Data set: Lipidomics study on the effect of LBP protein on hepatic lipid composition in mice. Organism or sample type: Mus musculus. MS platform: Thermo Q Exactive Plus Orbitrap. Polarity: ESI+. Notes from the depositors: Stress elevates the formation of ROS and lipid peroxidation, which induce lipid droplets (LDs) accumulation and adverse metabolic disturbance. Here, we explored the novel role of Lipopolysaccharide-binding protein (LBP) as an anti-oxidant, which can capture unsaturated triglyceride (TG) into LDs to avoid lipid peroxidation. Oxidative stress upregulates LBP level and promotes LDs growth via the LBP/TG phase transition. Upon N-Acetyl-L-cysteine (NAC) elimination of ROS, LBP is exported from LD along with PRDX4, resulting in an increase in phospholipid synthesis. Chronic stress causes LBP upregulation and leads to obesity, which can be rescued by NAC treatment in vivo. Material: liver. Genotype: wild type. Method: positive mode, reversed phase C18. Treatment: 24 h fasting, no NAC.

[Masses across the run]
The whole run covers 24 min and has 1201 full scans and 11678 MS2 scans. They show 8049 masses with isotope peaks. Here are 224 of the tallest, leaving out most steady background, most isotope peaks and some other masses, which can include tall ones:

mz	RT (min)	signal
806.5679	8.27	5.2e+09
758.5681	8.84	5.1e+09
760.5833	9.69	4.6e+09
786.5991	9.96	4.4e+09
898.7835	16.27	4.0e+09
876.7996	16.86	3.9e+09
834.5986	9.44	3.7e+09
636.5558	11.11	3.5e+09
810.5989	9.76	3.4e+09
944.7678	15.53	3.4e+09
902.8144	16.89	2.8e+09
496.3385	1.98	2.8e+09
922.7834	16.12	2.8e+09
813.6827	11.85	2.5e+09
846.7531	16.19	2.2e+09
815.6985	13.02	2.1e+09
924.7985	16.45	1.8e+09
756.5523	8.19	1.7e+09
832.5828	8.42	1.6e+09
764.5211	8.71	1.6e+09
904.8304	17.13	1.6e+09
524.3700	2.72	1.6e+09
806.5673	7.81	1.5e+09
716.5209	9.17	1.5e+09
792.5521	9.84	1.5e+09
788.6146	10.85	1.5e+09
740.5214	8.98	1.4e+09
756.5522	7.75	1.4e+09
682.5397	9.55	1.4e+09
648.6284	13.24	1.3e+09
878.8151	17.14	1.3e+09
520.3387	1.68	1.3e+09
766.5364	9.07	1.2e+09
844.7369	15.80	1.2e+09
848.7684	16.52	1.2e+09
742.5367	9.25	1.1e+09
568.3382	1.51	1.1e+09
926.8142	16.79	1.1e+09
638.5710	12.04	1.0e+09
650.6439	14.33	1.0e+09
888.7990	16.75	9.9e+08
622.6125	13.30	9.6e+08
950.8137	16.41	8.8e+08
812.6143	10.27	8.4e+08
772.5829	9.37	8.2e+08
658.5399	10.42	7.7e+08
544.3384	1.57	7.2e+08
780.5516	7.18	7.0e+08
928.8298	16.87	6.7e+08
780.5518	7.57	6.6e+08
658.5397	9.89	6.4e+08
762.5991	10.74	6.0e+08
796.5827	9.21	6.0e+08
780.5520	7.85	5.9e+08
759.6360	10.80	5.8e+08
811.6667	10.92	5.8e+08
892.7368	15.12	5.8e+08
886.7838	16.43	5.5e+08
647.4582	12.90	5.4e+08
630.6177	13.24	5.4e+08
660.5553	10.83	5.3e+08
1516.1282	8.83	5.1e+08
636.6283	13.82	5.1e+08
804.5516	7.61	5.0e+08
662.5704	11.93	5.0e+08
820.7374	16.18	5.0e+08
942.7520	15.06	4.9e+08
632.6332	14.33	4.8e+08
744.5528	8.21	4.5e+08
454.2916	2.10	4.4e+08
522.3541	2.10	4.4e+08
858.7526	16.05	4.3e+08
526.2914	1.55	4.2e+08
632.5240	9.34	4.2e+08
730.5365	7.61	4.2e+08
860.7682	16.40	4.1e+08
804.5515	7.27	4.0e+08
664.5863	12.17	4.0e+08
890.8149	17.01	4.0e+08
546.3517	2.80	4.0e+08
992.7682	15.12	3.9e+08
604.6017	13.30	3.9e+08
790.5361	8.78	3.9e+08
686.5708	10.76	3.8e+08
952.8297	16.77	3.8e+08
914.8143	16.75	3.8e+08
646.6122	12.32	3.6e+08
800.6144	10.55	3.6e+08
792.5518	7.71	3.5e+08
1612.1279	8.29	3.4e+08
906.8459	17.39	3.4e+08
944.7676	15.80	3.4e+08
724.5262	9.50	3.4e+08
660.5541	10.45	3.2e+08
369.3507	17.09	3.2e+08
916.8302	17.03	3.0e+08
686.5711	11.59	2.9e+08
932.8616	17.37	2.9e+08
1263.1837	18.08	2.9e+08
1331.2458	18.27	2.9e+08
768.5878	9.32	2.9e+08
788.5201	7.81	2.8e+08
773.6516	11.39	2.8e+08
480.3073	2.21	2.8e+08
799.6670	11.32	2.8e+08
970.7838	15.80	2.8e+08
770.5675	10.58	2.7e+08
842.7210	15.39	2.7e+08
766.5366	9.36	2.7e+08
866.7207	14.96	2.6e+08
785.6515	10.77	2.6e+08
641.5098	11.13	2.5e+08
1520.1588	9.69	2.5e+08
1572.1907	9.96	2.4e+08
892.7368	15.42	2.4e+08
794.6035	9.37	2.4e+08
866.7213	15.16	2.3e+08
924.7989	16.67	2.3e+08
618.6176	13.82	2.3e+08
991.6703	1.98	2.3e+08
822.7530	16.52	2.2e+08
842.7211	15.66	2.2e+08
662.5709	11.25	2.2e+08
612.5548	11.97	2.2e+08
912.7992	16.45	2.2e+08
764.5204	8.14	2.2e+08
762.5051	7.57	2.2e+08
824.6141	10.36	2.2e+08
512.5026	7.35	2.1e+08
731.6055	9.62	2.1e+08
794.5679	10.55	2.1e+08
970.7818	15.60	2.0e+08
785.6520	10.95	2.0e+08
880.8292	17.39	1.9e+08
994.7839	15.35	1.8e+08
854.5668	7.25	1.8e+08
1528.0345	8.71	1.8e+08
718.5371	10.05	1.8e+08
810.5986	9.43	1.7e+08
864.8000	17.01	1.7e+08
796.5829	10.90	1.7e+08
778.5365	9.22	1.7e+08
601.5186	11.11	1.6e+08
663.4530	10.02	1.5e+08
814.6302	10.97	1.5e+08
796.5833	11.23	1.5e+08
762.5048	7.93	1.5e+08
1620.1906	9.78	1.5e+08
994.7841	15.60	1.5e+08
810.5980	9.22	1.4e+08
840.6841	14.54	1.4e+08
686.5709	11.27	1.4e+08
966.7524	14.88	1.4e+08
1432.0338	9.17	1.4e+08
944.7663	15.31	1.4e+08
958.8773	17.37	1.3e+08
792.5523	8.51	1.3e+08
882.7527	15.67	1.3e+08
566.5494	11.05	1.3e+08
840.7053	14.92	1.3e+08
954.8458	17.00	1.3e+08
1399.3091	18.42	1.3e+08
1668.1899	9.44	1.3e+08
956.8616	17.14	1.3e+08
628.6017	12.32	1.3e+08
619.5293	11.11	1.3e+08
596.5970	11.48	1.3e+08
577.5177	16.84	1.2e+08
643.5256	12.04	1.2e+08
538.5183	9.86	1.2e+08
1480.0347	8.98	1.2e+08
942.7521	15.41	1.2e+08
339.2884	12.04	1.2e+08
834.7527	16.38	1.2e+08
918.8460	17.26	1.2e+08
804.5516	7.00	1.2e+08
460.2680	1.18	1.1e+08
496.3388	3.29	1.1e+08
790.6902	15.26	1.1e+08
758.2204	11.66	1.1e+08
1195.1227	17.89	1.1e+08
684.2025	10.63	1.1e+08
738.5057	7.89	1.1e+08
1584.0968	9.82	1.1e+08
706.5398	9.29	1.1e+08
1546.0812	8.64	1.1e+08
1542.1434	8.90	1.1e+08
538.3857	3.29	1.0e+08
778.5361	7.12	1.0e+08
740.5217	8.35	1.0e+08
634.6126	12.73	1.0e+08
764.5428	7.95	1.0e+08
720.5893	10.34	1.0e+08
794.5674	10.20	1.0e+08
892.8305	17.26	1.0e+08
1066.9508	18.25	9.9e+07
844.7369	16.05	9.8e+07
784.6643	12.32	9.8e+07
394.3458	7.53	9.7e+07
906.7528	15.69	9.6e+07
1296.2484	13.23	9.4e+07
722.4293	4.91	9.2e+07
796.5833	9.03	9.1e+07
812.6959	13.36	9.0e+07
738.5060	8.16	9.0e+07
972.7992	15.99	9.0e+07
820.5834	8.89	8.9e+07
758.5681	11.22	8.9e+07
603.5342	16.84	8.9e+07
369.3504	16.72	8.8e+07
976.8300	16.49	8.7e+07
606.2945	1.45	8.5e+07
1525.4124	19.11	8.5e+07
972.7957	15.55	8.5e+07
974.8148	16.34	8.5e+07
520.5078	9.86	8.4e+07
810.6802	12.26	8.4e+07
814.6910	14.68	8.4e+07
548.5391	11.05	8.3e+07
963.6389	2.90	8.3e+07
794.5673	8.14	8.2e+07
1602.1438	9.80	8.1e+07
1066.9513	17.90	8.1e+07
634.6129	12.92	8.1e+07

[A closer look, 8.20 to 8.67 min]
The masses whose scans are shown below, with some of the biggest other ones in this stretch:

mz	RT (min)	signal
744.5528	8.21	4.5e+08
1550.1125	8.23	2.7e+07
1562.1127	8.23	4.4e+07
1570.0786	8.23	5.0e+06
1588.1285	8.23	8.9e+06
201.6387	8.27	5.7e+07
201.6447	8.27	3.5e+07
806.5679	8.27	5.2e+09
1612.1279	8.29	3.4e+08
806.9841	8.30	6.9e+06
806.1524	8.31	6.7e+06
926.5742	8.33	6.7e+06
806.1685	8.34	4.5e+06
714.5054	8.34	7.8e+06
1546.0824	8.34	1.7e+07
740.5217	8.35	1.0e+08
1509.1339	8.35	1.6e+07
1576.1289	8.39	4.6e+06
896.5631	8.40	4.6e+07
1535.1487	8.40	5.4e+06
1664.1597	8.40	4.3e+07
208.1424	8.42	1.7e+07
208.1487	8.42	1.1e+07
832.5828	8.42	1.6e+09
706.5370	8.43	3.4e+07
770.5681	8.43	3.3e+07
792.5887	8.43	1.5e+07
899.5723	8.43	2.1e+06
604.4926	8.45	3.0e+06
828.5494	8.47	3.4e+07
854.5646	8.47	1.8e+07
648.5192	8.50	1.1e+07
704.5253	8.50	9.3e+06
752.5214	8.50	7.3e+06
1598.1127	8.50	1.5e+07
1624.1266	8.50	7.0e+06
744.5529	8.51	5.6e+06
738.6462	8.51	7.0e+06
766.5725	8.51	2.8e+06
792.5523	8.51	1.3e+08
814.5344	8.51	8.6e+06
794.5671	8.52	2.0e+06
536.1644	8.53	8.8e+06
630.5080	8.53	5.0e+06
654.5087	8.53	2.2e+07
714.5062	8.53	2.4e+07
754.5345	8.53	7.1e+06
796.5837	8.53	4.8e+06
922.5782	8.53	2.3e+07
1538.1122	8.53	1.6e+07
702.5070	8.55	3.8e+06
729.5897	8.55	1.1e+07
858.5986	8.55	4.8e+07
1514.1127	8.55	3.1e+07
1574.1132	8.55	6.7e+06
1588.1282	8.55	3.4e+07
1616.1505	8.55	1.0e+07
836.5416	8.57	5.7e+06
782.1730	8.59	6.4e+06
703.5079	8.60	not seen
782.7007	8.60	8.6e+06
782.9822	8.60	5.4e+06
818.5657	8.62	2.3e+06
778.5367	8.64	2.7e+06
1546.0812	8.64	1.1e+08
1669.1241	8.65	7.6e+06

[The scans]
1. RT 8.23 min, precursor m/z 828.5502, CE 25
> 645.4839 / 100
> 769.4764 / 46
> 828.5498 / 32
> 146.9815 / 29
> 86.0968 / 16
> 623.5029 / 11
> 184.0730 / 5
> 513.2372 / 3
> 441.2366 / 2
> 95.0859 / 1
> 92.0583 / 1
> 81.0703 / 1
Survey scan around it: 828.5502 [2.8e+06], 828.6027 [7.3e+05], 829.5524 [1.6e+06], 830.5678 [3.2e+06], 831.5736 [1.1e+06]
Ion C46H80NNaO8P+, likely [M+Na]+ of C46H80NO8P; structure open. Likely class: Glycerophospholipids.
Peak formulas, by exact mass:
m/z 86.0968 C5H12N+
m/z 146.9815 C2H5NaO4P+
m/z 769.4764 C43H71NaO8P+ loss of C3H9N
m/z 828.5498 precursor

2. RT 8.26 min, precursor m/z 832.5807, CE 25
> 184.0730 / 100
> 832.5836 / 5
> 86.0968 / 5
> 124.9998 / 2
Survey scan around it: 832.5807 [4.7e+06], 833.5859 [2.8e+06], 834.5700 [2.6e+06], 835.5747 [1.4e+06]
Ion C48H83NO8P+, likely [M+H]+ of C48H82NO8P; structure open. Likely class: Glycerophospholipids.
Peak formulas, by exact mass:
m/z 86.0968 C5H12N+
m/z 184.0730 C5H15NO4P+
m/z 832.5836 precursor

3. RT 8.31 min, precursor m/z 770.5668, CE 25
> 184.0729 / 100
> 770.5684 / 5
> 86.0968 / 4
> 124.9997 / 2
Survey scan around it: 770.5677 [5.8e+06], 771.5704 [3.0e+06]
Composition C43H81NO8P+; not identified further. Likely class: Glycerophospholipids.
Peak formulas, by exact mass:
m/z 184.0729 C5H15NO4P+
m/z 770.5684 precursor

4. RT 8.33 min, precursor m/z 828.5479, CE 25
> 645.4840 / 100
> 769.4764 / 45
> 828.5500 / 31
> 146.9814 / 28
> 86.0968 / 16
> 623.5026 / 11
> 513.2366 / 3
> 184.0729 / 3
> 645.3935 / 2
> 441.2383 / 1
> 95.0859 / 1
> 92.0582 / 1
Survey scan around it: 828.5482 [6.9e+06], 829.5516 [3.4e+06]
Ion C46H80NNaO8P+, likely [M+Na]+ of C46H80NO8P; structure open. Likely class: Glycerophospholipids.
Peak formulas, by exact mass:
m/z 86.0968 C5H12N+
m/z 146.9814 C2H5NaO4P+
m/z 769.4764 C43H71NaO8P+ loss of C3H9N
m/z 828.5500 precursor

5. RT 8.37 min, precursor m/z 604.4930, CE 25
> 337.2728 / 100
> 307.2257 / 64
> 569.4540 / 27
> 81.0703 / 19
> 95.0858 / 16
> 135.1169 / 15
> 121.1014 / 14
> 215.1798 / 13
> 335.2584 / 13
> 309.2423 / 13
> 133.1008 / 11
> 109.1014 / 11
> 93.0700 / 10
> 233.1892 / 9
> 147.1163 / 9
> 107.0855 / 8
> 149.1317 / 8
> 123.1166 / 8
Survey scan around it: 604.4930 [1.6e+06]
diacylglycerol; DG 16:3_18:2; C37H62O5; [M+NH4]+.
Peak formulas, by exact mass:
m/z 81.0703 C6H9+
m/z 93.0700 C7H9+
m/z 95.0858 C7H11+
m/z 107.0855 C8H11+
m/z 109.1014 C8H13+
m/z 121.1014 C9H13+
m/z 123.1166 C9H15+
m/z 133.1008 C10H13+
m/z 135.1169 C10H15+
m/z 147.1163 C11H15+
m/z 215.1798 C16H23+
m/z 309.2423 C19H33O3+
m/z 335.2584 C21H35O3+
m/z 337.2728 C21H37O3+

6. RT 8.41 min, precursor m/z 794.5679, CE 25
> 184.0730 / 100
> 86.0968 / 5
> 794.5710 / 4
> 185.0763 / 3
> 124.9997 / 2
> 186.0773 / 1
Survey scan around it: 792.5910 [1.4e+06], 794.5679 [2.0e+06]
Composition C45H81NO8P+; not identified further. Likely class: Glycerophospholipids.
Peak formulas, by exact mass:
m/z 86.0968 C5H12N+
m/z 184.0730 C5H15NO4P+
m/z 794.5710 precursor

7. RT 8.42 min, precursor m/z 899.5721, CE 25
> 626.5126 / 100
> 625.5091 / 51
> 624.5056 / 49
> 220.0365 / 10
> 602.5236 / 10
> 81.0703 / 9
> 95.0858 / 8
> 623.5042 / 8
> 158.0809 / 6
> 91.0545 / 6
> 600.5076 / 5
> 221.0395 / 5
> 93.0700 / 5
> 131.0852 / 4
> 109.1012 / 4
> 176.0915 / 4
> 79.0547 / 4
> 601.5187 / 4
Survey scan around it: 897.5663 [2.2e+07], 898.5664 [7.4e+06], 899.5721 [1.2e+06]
Low-mass fragments fit 95.0858 C7H11+, 91.0545 C7H7+, 81.0703 C6H9+.

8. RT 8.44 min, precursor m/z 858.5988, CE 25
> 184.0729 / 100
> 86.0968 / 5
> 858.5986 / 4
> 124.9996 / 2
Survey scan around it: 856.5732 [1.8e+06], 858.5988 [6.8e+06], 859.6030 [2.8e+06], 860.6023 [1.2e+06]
Ion C50H85NO8P+, likely [M+H]+ of C50H84NO8P; structure open. Likely class: Glycerophospholipids.
Peak formulas, by exact mass:
m/z 86.0968 C5H12N+
m/z 184.0729 C5H15NO4P+
m/z 858.5986 precursor

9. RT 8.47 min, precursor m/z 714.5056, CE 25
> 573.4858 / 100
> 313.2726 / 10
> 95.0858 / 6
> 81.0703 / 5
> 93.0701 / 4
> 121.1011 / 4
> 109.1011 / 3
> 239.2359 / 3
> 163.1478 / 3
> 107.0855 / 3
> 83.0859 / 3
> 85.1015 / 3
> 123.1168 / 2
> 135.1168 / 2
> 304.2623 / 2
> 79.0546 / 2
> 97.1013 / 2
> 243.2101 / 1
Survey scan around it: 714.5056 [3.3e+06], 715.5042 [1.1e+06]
[M+H]+ of PE 34:3, C39H72NO8P (rule-based lipid annotation). Sum composition; the individual chains are not resolved.
Peak formulas, by exact mass:
m/z 81.0703 C6H9+
m/z 93.0701 C7H9+
m/z 95.0858 C7H11+

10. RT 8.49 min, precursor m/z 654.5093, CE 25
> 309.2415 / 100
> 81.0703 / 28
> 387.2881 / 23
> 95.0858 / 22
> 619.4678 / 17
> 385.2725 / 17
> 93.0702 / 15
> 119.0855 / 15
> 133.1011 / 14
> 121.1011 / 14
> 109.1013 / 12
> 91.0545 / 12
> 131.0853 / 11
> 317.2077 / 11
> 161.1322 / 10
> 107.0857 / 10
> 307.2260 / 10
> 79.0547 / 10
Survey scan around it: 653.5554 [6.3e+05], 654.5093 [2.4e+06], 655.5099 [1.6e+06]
Ion C41H68NO5+, likely [M+NH4]+ of C41H64O5; structure open. Likely class: Glycerolipids. A better scan would help confirm this.
Peak formulas, by exact mass:
m/z 79.0547 C6H7+
m/z 81.0703 C6H9+
m/z 91.0545 C7H7+
m/z 93.0702 C7H9+
m/z 95.0858 C7H11+
m/z 107.0857 C8H11+
m/z 109.1013 C8H13+
m/z 119.0855 C9H11+
m/z 121.1011 C9H13+
m/z 131.0853 C10H11+
m/z 133.1011 C10H13+
m/z 161.1322 C12H17+
m/z 307.2260 C19H31O3+
m/z 309.2415 C19H33O3+

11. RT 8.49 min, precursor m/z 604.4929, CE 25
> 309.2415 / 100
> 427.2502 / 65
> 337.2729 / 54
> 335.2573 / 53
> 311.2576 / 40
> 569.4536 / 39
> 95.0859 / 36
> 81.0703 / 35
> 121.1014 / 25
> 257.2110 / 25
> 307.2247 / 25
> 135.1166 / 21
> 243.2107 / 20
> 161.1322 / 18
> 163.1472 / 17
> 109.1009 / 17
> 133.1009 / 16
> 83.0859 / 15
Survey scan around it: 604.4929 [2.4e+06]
DG 34:5, C37H62O5, [M+NH4]+; diacylglycerol by its class-specific fragments. Sum composition; the individual chains are not resolved.
Peak formulas, by exact mass:
m/z 81.0703 C6H9+
m/z 83.0859 C6H11+
m/z 95.0859 C7H11+
m/z 109.1009 C8H13+
m/z 121.1014 C9H13+
m/z 133.1009 C10H13+
m/z 135.1166 C10H15+
m/z 161.1322 C12H17+
m/z 243.2107 C18H27+
m/z 257.2110 C15H29O3+
m/z 309.2415 C19H33O3+
m/z 311.2576 C19H35O3+
m/z 335.2573 C21H35O3+
m/z 337.2729 C21H37O3+

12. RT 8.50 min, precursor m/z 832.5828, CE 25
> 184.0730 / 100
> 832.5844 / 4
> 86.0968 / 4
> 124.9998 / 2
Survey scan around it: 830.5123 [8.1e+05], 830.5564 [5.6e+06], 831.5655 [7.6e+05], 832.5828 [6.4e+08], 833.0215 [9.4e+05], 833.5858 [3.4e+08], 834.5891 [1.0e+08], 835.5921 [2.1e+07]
Ion C48H83NO8P+, likely [M+H]+ of C48H82NO8P; structure open. Likely class: Glycerophospholipids.
Peak formulas, by exact mass:
m/z 86.0968 C5H12N+
m/z 184.0730 C5H15NO4P+
m/z 832.5844 precursor

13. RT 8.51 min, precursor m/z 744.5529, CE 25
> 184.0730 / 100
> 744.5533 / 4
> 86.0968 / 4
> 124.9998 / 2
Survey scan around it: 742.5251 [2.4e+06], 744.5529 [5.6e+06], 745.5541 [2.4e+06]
Ion C41H79NO8P+, likely [M+H]+ of C41H78NO8P; structure open. Likely class: Glycerophospholipids.
Peak formulas, by exact mass:
m/z 86.0968 C5H12N+
m/z 184.0730 C5H15NO4P+
m/z 744.5533 precursor

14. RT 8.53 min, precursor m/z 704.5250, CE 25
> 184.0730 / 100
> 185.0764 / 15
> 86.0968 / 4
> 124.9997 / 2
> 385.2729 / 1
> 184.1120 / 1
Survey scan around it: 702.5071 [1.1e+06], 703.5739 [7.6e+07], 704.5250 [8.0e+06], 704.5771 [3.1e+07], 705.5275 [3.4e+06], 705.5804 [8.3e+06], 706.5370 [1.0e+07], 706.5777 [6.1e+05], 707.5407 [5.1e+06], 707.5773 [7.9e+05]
Ion C38H75NO8P+, likely [M+H]+ of C38H74NO8P; structure open. Likely class: Glycerophospholipids.
Peak formulas, by exact mass:
m/z 184.0730 C5H15NO4P+

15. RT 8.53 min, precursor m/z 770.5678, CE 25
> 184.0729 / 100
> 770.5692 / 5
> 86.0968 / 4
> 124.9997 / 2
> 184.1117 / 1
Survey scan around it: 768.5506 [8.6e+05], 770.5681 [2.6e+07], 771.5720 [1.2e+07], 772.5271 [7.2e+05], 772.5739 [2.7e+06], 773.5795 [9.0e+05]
Composition C43H81NO8P+; not identified further. Likely class: Glycerophospholipids.
Peak formulas, by exact mass:
m/z 86.0968 C5H12N+
m/z 184.0729 C5H15NO4P+
m/z 770.5692 precursor

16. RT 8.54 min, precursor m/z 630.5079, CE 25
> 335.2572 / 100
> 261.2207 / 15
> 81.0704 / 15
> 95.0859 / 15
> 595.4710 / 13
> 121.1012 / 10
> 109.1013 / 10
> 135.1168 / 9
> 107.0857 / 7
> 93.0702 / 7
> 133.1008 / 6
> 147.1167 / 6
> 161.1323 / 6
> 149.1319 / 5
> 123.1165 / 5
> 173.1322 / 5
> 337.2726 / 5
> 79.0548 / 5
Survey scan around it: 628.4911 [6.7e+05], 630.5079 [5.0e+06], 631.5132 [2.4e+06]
The fragments point to diacylglycerol: DG 18:3_18:3, C39H64O5, [M+NH4]+. Double-bond positions are not determined.
Peak formulas, by exact mass:
m/z 79.0548 C6H7+
m/z 81.0704 C6H9+
m/z 93.0702 C7H9+
m/z 95.0859 C7H11+
m/z 107.0857 C8H11+
m/z 109.1013 C8H13+
m/z 121.1012 C9H13+
m/z 123.1165 C9H15+
m/z 133.1008 C10H13+
m/z 135.1168 C10H15+
m/z 147.1167 C11H15+
m/z 149.1319 C11H17+
m/z 161.1323 C12H17+
m/z 173.1322 C13H17+
m/z 261.2207 C18H29O+
m/z 335.2572 C21H35O3+
m/z 595.4710 C39H63O4+ loss of H2O + NH3

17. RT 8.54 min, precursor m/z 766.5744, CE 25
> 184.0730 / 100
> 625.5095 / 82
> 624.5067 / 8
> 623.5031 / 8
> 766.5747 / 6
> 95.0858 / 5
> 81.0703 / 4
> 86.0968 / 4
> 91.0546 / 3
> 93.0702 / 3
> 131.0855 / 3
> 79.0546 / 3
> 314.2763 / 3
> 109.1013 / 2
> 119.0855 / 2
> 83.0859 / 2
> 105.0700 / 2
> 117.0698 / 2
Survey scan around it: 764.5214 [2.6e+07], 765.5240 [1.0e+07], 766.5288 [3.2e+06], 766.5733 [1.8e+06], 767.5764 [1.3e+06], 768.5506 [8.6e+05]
Composition C44H81NO7P+; not identified further. Likely class: Glycerophospholipids. A better scan would help confirm this. The spectrum may be mixed.
Peak formulas, by exact mass:
m/z 81.0703 C6H9+
m/z 95.0858 C7H11+
m/z 184.0730 C5H15NO4P+
m/z 766.5747 precursor

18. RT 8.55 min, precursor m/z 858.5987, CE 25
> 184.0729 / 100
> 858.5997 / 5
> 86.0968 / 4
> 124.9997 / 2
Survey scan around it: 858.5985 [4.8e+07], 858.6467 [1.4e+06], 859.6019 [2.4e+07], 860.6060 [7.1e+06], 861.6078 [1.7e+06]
Ion C50H85NO8P+, likely [M+H]+ of C50H84NO8P; structure open. Likely class: Glycerophospholipids.
Peak formulas, by exact mass:
m/z 86.0968 C5H12N+
m/z 184.0729 C5H15NO4P+
m/z 858.5997 precursor

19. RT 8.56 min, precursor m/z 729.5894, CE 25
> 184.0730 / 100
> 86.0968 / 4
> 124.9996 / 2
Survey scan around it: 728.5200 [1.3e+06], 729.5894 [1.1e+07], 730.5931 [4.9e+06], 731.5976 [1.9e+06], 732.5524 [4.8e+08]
[M+H]+ of SM 36:2;O2, C41H81N2O6P.
Peak formulas, by exact mass:
m/z 184.0730 C5H15NO4P+

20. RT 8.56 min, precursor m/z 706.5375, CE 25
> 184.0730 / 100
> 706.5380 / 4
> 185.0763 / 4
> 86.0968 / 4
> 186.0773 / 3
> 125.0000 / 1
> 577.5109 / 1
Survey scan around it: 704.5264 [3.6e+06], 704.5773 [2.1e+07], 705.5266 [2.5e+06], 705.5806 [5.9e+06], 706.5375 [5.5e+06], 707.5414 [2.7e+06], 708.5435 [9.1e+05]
Fragments are those of a phosphatidylcholine. Mass fits PC 30:0, C38H76NO8P, as [M+H]+.
Peak formulas, by exact mass:
m/z 184.0730 C5H15NO4P+
m/z 706.5380 precursor

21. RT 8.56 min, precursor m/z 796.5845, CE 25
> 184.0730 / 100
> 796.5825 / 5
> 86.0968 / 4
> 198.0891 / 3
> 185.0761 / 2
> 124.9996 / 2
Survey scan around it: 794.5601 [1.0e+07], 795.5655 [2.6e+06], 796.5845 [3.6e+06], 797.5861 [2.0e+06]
Composition C45H83NO8P+; not identified further. Likely class: Glycerophospholipids.
Peak formulas, by exact mass:
m/z 184.0730 C5H15NO4P+
m/z 796.5825 precursor

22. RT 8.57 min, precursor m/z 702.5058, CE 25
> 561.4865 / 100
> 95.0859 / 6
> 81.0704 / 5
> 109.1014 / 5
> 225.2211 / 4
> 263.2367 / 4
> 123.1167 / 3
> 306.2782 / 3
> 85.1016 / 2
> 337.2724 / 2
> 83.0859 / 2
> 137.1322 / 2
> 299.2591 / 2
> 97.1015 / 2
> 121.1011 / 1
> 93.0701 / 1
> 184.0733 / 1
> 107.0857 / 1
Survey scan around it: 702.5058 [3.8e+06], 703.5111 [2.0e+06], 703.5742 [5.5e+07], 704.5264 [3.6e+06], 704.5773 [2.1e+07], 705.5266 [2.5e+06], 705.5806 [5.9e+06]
phosphatidylethanolamine; PE 33:2; C38H72NO8P; [M+H]+.
Peak formulas, by exact mass:
m/z 81.0704 C6H9+
m/z 95.0859 C7H11+
m/z 109.1014 C8H13+
m/z 225.2211 C15H29O+
m/z 561.4865 C36H65O4+

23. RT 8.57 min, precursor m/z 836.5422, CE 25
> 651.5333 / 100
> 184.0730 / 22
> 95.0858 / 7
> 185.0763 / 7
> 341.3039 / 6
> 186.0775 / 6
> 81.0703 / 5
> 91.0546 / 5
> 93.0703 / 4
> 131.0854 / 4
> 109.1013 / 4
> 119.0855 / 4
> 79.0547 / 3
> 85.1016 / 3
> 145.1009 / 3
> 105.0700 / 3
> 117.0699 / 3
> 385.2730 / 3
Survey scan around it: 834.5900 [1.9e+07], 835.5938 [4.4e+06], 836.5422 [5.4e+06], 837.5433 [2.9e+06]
PS 40:6, C46H78NO10P, [M+H]+; phosphatidylserine by its class-specific fragments. Sum composition; the individual chains are not resolved.
Peak formulas, by exact mass:
m/z 81.0703 C6H9+
m/z 91.0546 C7H7+
m/z 93.0703 C7H9+
m/z 95.0858 C7H11+
m/z 131.0854 C10H11+

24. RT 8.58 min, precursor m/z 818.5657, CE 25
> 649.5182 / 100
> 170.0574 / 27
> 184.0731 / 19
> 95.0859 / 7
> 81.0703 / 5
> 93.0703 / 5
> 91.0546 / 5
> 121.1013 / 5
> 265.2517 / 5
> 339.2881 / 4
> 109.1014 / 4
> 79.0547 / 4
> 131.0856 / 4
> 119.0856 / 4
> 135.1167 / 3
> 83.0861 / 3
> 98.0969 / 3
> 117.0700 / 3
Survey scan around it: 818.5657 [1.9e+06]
Best ion formula, uncertain: C45H82NNaO8P+.
Peak formulas, by exact mass:
m/z 81.0703 C6H9+
m/z 91.0546 C7H7+
m/z 93.0703 C7H9+
m/z 95.0859 C7H11+
m/z 121.1013 C9H13+
m/z 265.2517 C16H34NaO+
m/z 339.2881 C19H40NaO3+

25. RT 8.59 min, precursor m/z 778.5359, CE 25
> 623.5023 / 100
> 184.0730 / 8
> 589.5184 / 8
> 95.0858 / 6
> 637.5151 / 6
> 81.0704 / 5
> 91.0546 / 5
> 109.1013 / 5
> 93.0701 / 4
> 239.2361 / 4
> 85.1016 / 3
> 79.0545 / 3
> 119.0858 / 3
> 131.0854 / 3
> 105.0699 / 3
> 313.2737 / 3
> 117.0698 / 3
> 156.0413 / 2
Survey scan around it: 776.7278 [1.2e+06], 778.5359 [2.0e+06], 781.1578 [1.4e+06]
Composition C44H77NO8P+; not identified further. Likely class: Glycerophospholipids.
Peak formulas, by exact mass:
m/z 81.0704 C6H9+
m/z 91.0546 C7H7+
m/z 93.0701 C7H9+
m/z 95.0858 C7H11+
m/z 109.1013 C8H13+
m/z 184.0730 C5H15NO4P+
m/z 589.5184 C38H69O4+

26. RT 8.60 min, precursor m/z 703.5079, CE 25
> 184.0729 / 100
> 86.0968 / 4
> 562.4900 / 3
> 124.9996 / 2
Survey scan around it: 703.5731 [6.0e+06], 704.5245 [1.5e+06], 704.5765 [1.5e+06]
Composition C38H73NO8P+; not identified further. Likely class: Glycerophospholipids. What was isolated is the M+1 isotope of that ion.

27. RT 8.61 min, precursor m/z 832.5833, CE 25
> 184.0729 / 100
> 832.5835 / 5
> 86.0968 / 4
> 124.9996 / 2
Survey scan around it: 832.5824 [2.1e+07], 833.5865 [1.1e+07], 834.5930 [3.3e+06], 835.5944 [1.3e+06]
Ion C48H83NO8P+, likely [M+H]+ of C48H82NO8P; structure open. Likely class: Glycerophospholipids.
Peak formulas, by exact mass:
m/z 86.0968 C5H12N+
m/z 184.0729 C5H15NO4P+
m/z 832.5835 precursor

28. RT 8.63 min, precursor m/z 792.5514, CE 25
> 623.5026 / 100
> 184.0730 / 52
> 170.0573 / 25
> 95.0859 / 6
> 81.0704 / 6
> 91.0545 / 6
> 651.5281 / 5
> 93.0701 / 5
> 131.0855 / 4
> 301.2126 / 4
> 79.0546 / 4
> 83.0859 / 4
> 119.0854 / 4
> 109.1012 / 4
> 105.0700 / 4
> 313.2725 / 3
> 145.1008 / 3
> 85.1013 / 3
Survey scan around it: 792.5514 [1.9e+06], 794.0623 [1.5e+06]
Composition C45H79NO8P+; not identified further. Likely class: Glycerophospholipids.
Peak formulas, by exact mass:
m/z 81.0704 C6H9+
m/z 91.0545 C7H7+
m/z 93.0701 C7H9+
m/z 95.0859 C7H11+
m/z 131.0855 C10H11+
m/z 170.0573 C4H13NO4P+
m/z 184.0730 C5H15NO4P+

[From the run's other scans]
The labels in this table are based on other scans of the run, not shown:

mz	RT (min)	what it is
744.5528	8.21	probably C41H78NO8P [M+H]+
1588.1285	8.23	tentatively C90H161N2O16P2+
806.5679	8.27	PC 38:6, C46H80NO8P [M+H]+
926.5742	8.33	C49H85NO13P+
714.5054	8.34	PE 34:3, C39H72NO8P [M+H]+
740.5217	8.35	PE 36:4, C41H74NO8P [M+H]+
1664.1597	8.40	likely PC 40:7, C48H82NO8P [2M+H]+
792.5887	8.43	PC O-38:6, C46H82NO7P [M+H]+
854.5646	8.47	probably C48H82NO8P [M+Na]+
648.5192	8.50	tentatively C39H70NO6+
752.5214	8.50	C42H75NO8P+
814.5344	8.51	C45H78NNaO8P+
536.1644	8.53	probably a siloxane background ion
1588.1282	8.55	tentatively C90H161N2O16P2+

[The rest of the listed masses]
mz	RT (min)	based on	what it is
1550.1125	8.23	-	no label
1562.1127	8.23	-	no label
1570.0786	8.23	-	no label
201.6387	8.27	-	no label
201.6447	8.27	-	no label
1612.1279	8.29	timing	probably [2M+H]+ of the molecule that gives 806.5679 (PC 38:6)
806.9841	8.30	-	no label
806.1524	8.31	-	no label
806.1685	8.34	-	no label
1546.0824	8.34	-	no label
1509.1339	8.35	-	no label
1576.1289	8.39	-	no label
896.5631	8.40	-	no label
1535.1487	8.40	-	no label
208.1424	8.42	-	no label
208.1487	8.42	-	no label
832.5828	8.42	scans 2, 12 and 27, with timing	probably [M+H]+ of the molecule that gives 1664.1597 (likely PC 40:7)
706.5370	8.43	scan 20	PC 30:0, C38H76NO8P [M+H]+
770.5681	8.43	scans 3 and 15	C43H81NO8P+
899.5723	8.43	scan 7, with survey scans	probably an isotope peak of 896.5631
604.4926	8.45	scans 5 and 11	DG 16:3_18:2, C37H62O5 [M+NH4]+
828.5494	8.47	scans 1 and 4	probably C46H80NO8P [M+Na]+
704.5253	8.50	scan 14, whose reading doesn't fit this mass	no label
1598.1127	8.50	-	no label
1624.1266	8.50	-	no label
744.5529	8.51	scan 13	probably C41H78NO8P [M+H]+
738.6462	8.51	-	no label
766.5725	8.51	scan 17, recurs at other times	probably C44H81NO7P+ (the spectrum may be mixed) (perhaps background, or a peak's tail)
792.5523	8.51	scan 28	C45H79NO8P+
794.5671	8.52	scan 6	C45H81NO8P+
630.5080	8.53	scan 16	DG 18:3_18:3, C39H64O5 [M+NH4]+
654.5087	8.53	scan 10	probably C41H64O5 [M+NH4]+
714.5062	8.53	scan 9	PE 34:3, C39H72NO8P [M+H]+
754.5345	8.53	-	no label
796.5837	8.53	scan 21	C45H83NO8P+
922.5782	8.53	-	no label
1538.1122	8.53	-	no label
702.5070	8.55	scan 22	PE 33:2, C38H72NO8P [M+H]+
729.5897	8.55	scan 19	SM 36:2;O2, C41H81N2O6P [M+H]+
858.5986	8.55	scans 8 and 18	probably C50H84NO8P [M+H]+
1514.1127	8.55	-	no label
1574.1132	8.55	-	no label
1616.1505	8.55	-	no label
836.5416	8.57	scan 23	PS 40:6, C46H78NO10P [M+H]+
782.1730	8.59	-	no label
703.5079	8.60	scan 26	perhaps an isotope peak of C38H73NO8P+ (not in the survey scan, so doubtful)
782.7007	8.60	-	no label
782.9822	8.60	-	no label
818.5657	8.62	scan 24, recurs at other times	tentatively C45H82NNaO8P+ (perhaps background, or a peak's tail)
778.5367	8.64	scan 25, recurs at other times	C44H77NO8P+ (perhaps background, or a peak's tail)
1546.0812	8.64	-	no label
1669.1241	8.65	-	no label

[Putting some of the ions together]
- At 8.27 min, 2 masses probably come from one molecule, PC 38:6 (C46H80NO8P): 806.5679 [M+H]+ and 1612.1279 [2M+H]+.
- At 8.40 min, 2 masses probably come from one molecule, likely PC 40:7 (C48H82NO8P): 1664.1597 [2M+H]+ and 832.5828 [M+H]+.